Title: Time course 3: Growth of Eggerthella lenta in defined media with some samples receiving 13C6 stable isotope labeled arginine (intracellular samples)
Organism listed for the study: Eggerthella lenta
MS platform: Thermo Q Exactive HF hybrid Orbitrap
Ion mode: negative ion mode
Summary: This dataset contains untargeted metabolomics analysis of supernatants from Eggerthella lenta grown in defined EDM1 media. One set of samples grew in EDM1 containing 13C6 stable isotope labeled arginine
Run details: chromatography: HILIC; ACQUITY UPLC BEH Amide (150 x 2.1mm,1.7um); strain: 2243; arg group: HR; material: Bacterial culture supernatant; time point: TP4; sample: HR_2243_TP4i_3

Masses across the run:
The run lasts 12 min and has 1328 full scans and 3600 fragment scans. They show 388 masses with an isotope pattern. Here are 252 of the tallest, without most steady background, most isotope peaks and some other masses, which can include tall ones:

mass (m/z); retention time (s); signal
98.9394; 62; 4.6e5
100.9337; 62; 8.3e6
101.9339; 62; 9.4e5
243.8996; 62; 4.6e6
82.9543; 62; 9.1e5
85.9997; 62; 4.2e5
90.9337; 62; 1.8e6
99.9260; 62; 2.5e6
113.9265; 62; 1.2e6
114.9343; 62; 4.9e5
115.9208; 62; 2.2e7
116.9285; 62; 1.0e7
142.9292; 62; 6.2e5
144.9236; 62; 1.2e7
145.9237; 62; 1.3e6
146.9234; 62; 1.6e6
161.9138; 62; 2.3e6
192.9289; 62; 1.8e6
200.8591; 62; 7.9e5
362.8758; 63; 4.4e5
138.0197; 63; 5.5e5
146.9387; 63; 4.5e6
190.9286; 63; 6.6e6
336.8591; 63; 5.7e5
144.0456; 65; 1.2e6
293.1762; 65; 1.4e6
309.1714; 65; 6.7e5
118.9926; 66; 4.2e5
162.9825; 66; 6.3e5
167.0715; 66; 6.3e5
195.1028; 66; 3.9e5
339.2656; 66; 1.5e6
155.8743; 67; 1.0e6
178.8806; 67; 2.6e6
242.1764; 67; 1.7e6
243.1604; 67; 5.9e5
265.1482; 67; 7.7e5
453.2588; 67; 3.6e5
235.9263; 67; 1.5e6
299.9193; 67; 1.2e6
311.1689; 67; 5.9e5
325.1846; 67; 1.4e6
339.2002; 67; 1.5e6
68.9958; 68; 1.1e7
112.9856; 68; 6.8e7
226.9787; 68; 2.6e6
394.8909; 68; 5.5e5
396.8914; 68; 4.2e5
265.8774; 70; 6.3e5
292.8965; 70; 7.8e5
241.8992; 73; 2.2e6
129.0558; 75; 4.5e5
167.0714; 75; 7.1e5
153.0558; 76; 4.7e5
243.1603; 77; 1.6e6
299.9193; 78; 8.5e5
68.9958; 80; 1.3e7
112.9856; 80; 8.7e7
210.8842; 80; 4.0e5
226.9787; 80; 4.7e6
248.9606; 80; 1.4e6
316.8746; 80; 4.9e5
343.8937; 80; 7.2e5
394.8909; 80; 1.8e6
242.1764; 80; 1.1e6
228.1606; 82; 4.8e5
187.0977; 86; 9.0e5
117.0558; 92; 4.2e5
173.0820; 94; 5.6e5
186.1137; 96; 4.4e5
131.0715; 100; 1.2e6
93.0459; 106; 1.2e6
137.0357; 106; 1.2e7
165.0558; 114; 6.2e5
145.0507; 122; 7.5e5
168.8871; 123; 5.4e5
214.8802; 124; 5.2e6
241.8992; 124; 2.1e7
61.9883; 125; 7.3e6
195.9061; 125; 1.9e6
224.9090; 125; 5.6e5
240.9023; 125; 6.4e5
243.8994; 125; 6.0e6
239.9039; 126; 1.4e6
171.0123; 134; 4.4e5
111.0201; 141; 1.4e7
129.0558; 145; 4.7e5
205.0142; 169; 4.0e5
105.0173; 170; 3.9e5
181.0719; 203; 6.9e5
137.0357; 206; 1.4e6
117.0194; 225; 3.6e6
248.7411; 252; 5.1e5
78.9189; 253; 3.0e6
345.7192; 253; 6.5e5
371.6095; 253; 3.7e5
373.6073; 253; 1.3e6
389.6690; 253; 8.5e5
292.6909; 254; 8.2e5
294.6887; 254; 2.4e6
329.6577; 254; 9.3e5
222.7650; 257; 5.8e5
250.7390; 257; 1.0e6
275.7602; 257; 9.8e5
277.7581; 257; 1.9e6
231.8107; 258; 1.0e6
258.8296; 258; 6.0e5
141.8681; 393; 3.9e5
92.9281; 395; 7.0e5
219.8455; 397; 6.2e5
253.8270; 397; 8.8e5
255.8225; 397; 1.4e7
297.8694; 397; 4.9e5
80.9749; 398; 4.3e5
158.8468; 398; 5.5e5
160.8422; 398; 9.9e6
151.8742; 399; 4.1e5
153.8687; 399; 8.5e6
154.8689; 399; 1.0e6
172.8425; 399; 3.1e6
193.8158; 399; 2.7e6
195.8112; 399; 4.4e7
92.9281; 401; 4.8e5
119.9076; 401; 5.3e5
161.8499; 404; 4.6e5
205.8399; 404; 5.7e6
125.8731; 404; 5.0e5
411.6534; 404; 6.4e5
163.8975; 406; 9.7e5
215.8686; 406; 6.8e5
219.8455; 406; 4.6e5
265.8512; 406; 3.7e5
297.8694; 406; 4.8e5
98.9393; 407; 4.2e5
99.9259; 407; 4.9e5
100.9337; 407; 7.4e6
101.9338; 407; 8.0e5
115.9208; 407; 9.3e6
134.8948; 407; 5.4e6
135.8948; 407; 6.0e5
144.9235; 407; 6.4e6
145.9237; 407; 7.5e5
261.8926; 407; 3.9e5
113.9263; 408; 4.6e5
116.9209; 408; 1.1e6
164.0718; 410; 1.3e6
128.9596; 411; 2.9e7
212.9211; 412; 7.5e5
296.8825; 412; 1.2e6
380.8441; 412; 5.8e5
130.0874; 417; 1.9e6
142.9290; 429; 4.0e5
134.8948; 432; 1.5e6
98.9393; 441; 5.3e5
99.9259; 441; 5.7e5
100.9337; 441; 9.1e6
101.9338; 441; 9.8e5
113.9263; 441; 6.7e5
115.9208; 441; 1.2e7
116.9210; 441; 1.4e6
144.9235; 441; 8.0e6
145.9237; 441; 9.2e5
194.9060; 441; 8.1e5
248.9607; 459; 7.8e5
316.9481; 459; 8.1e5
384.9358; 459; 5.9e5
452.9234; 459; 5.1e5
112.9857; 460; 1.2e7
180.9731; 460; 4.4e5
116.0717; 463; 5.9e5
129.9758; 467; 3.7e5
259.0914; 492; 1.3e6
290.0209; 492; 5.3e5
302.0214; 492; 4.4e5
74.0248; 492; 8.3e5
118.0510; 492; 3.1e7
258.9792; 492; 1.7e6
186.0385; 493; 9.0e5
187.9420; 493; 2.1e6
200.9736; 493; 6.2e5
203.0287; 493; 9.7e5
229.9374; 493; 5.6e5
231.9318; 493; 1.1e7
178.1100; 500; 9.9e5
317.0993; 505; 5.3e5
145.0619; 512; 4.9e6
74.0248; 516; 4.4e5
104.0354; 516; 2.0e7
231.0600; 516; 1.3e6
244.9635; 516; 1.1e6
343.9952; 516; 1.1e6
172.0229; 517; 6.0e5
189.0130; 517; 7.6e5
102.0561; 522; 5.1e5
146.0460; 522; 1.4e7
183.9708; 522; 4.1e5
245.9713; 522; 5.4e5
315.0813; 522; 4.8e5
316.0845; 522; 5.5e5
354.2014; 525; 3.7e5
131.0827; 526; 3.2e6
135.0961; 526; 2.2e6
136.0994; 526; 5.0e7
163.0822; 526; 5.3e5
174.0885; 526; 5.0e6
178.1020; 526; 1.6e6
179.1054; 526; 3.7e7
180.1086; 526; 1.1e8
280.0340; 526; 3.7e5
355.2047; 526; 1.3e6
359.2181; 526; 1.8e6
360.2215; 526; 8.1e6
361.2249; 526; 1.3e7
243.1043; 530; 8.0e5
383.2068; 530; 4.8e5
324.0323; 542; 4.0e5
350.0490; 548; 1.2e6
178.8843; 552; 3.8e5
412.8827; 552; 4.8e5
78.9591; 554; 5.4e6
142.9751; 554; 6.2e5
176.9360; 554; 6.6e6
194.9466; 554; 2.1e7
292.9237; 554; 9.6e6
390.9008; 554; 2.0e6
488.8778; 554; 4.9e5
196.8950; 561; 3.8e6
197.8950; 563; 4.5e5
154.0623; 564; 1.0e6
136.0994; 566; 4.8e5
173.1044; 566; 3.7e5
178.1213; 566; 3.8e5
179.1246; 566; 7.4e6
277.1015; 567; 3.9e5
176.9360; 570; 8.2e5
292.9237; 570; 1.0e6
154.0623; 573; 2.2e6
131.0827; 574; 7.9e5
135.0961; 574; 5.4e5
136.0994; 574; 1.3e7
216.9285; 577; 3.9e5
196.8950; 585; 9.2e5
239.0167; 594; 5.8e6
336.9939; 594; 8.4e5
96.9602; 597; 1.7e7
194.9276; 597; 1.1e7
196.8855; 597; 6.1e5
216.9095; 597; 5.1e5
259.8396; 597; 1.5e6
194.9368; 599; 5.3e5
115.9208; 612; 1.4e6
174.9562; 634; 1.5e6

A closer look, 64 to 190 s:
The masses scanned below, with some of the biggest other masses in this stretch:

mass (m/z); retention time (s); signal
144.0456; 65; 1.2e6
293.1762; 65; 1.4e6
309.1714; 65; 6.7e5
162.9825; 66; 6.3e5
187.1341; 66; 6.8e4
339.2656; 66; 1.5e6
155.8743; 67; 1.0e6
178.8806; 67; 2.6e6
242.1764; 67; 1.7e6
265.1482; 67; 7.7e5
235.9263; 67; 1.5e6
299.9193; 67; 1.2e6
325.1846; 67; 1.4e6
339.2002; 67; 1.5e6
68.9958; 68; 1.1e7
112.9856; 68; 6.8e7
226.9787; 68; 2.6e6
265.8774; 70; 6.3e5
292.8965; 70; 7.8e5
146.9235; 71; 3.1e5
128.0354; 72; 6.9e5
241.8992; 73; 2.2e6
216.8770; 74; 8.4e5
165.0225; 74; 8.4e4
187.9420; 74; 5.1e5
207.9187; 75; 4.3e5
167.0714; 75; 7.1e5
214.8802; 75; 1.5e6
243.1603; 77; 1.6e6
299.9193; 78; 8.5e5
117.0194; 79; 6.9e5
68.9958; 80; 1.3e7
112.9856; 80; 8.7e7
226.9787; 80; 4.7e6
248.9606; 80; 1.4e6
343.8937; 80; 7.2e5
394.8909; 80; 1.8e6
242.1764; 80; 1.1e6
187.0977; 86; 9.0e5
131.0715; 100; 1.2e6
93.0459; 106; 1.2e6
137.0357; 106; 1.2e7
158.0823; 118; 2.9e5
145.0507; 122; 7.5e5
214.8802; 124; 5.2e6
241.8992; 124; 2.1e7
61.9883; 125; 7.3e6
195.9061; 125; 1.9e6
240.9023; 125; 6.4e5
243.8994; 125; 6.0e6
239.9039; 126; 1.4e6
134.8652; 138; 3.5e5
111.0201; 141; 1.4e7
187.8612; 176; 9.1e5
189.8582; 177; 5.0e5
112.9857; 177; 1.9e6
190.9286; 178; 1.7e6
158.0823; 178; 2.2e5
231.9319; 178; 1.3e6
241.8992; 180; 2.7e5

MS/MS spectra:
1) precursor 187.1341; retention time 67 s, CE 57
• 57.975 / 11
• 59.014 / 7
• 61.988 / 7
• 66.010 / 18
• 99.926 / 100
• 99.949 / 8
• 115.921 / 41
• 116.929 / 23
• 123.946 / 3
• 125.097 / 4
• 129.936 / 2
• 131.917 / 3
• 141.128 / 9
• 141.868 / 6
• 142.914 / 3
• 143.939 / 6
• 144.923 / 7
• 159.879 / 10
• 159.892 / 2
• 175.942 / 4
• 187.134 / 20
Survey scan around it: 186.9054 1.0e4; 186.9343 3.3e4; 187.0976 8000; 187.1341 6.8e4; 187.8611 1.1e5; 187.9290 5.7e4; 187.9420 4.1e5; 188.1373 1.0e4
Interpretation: No formula scored well. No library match. The spectrum may be mixed.

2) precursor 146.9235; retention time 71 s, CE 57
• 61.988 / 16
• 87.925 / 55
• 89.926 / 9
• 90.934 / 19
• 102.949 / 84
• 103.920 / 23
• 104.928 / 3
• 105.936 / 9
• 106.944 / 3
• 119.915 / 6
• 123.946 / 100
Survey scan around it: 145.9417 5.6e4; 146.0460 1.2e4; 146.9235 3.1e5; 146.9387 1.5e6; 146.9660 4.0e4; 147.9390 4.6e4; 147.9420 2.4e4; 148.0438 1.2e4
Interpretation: Likely inorganic or metal-containing ion. The spectrum may be mixed.

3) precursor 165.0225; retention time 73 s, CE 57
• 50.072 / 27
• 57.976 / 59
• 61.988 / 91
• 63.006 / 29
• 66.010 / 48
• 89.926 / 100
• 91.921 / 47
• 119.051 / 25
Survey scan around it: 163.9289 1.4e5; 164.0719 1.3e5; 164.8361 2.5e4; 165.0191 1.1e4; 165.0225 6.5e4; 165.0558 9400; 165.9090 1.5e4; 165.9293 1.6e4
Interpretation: Likely inorganic or metal-containing ion.

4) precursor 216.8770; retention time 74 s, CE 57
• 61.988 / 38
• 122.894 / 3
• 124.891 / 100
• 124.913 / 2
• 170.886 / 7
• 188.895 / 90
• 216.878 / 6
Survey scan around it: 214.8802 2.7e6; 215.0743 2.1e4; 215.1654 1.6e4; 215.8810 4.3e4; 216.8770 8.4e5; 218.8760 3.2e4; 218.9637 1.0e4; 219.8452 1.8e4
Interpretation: Likely inorganic or metal-containing ion.

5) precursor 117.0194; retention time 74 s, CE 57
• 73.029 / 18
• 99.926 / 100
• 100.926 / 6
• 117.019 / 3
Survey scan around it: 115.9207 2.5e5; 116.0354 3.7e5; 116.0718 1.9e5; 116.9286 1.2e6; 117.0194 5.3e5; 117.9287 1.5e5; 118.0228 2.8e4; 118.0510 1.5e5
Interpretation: Ion formula C4H5O4-; adduct and structure open. The spectrum may be mixed.

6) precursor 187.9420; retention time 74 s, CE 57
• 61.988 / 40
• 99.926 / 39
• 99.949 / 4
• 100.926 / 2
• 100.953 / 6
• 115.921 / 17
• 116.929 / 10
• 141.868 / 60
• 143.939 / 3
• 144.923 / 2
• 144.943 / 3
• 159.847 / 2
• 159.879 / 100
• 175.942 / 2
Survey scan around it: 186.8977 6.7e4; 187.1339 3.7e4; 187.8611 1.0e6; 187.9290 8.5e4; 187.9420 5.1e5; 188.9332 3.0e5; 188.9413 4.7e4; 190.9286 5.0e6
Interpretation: Likely inorganic or metal-containing ion. The spectrum may be mixed.

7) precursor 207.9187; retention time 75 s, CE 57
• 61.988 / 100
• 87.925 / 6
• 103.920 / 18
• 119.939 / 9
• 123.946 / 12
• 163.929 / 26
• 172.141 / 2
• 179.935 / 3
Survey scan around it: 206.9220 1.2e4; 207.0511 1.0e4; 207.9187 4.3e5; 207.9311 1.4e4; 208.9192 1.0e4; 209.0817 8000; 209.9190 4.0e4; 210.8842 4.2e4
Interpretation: Likely inorganic or metal-containing ion.

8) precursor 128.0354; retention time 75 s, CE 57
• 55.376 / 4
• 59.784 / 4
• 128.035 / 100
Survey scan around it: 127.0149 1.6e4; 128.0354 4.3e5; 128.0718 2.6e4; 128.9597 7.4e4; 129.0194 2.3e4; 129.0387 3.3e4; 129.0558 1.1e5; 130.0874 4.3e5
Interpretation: Tentative composition C5H6NO3-. This scan alone may not settle the call.

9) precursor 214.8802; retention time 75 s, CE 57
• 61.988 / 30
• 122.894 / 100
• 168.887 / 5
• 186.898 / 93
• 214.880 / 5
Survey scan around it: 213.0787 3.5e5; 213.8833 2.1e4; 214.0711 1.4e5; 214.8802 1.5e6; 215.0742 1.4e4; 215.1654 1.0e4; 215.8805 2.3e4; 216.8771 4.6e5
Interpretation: Likely inorganic or metal-containing ion.

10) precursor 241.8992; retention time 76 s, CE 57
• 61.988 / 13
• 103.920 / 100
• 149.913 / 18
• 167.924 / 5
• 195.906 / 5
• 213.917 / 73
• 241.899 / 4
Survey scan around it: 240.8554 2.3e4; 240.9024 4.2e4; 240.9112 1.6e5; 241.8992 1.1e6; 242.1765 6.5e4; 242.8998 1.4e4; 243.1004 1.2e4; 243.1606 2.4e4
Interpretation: Likely inorganic or metal-containing ion.

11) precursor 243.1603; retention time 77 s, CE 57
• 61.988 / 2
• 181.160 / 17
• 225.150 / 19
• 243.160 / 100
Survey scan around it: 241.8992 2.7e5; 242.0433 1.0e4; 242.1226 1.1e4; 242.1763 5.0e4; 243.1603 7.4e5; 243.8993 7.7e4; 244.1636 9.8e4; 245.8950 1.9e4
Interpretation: Likely Brassylic acid, O=C(O)CCCCCCCCCCCC(=O)O or a close isomer (C13H24O4, [M-H]-).
Fragment ions: 243.160 C13H23O4- precursor; 225.150 C13H21O3- (loss of H2O); 181.160 C12H21O- (loss of CH2O3)

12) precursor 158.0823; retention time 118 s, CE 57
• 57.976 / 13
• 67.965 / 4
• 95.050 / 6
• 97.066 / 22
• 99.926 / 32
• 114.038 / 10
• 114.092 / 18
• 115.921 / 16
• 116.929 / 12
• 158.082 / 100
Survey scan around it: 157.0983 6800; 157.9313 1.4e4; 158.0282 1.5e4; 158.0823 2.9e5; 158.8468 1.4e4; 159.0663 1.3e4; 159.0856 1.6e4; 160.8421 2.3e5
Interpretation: C7H12NO3-; most likely C7H13NO3 as [M-H]-. No structure assigned.

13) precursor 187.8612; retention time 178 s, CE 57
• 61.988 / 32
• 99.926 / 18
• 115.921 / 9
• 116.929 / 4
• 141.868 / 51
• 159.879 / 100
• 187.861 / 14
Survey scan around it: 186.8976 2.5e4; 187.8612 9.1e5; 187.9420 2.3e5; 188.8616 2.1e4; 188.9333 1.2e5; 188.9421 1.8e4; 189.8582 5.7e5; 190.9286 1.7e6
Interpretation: Likely inorganic or metal-containing ion.

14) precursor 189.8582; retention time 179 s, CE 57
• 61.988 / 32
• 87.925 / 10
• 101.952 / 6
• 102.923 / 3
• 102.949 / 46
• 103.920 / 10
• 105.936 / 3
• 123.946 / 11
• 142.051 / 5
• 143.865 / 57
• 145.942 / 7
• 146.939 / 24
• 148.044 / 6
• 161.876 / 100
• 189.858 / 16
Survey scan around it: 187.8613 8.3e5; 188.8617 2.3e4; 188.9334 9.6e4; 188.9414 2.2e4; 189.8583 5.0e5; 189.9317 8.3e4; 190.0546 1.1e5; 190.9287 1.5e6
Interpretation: Likely inorganic or metal-containing ion.

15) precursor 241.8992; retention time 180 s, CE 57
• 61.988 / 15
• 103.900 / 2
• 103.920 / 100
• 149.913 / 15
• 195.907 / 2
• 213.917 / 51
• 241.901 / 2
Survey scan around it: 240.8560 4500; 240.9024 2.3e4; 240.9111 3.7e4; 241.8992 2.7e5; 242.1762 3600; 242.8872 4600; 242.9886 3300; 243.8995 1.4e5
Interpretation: Likely inorganic or metal-containing ion.

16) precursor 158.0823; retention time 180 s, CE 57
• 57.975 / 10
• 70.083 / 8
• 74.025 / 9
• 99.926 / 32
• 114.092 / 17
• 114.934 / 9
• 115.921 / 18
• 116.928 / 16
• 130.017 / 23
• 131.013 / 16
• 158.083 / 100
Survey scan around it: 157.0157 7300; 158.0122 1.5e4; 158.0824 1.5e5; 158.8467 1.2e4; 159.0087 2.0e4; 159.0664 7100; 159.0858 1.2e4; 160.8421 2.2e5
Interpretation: Tentative composition C7H12NO3-. This scan alone may not settle the call.

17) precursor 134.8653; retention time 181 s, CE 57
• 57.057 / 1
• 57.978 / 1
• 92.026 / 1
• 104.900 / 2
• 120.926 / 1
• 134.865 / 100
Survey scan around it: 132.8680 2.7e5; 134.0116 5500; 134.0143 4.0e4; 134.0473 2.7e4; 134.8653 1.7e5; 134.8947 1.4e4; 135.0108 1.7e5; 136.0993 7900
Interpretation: Likely inorganic or metal-containing ion. The spectrum may be mixed.

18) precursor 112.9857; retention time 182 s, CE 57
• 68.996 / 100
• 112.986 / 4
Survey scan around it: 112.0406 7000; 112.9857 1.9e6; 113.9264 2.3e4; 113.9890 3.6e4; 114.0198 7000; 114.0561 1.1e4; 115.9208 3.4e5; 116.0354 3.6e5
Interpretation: Likely Trifluoroacetic acid, O=C(O)C(F)(F)F (C2HF3O2, [M-H]-). This scan alone may not settle the call.
Candidates for C2HF3O2 [M-H]-, with the chance of each: 76% Trifluoroacetic acid, O=C(O)C(F)(F)F; 24% none of these
Fragment ions: 112.986 C2F3O2- precursor; 68.996 CF3- (loss of CO2)

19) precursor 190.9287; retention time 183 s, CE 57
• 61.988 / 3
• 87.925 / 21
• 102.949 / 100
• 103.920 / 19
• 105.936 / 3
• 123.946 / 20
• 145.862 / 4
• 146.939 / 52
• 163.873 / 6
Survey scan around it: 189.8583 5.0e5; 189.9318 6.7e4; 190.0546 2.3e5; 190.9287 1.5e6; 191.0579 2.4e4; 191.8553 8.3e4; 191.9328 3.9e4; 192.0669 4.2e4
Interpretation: Likely inorganic or metal-containing ion.

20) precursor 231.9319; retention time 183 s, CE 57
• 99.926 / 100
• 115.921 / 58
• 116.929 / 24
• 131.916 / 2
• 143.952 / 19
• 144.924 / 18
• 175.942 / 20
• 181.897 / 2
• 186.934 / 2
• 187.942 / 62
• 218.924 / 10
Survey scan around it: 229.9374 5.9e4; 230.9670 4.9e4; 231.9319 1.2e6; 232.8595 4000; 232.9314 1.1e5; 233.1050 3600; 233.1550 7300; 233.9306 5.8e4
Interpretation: Likely inorganic or metal-containing ion.

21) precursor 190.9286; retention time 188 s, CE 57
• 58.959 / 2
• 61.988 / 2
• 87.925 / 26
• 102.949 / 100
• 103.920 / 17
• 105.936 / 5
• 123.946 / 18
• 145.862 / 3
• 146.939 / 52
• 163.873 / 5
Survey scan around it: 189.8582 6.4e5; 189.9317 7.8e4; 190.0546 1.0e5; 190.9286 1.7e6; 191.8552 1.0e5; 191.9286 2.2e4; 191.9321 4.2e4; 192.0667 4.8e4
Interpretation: Likely inorganic or metal-containing ion.

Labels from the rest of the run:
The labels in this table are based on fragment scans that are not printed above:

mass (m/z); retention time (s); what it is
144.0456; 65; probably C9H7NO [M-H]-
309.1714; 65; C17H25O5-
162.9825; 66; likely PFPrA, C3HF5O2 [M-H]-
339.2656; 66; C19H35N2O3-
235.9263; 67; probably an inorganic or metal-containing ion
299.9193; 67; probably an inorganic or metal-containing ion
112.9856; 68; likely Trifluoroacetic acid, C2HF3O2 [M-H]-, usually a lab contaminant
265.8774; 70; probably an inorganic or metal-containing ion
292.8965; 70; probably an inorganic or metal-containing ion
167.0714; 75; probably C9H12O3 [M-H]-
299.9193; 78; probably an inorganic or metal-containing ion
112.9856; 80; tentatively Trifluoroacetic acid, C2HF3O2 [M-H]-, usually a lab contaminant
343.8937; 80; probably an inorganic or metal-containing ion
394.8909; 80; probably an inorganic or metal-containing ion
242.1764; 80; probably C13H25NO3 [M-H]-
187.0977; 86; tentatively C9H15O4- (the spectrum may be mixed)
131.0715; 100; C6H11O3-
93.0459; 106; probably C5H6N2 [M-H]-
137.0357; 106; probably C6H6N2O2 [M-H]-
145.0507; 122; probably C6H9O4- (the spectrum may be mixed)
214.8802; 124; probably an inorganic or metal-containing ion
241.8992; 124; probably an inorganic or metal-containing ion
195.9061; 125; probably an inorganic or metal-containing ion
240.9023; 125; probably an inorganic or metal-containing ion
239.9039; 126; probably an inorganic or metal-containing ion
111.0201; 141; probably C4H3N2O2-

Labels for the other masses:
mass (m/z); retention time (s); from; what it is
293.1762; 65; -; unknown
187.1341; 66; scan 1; unknown
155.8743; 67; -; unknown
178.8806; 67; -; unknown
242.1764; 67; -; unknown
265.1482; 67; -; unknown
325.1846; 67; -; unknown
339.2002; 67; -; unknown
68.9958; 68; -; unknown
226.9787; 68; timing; probably [2M-H]- of the molecule that gives 112.9856 (likely Trifluoroacetic acid), usually a lab contaminant
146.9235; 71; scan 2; probably an inorganic or metal-containing ion
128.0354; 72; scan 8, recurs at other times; tentatively C5H6NO3- (perhaps background, or a peak's tail)
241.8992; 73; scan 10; probably an inorganic or metal-containing ion
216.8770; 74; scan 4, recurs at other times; probably an inorganic or metal-containing ion (perhaps background, or a peak's tail)
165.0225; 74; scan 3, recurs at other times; probably an inorganic or metal-containing ion (perhaps background, or a peak's tail)
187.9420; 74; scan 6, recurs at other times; probably an inorganic or metal-containing ion (perhaps background, or a peak's tail)
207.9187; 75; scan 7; probably an inorganic or metal-containing ion
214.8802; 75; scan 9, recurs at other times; probably an inorganic or metal-containing ion (perhaps background, or a peak's tail)
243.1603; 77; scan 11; likely Brassylic acid or an isomer, C13H24O4 [M-H]-, usually a lab contaminant
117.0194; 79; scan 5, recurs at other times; probably C4H5O4- (the spectrum may be mixed) (perhaps background, or a peak's tail)
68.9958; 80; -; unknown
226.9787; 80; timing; probably [2M-H]- of the molecule that gives 112.9856 (tentatively Trifluoroacetic acid), usually a lab contaminant
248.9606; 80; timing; probably [2M+Na-2H]- of the molecule that gives 112.9856 (tentatively Trifluoroacetic acid), usually a lab contaminant
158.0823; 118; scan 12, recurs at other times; probably C7H13NO3 [M-H]- (perhaps background, or a peak's tail)
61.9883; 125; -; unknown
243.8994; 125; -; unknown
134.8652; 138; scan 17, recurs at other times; probably an inorganic or metal-containing ion (perhaps background, or a peak's tail)
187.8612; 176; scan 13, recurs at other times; probably an inorganic or metal-containing ion (perhaps background, or a peak's tail)
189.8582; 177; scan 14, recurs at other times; probably an inorganic or metal-containing ion (perhaps background, or a peak's tail)
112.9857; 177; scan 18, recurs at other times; likely Trifluoroacetic acid, C2HF3O2 [M-H]-, usually a lab contaminant (perhaps background, or a peak's tail)
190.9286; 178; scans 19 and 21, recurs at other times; probably an inorganic or metal-containing ion (perhaps background, or a peak's tail)
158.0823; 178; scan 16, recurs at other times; tentatively C7H12NO3- (perhaps background, or a peak's tail)
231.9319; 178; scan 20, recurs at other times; probably an inorganic or metal-containing ion (perhaps background, or a peak's tail)
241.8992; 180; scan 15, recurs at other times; probably an inorganic or metal-containing ion (perhaps background, or a peak's tail)

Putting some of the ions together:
- At 68 s, 2 masses probably come from one molecule, likely Trifluoroacetic acid (C2HF3O2), usually a lab contaminant: 112.9856 [M-H]- and 226.9787 [2M-H]-.
- At 80 s, 3 masses probably come from one molecule, tentatively Trifluoroacetic acid (C2HF3O2), usually a lab contaminant: 112.9856 [M-H]-, 226.9787 [2M-H]- and 248.9606 [2M+Na-2H]-.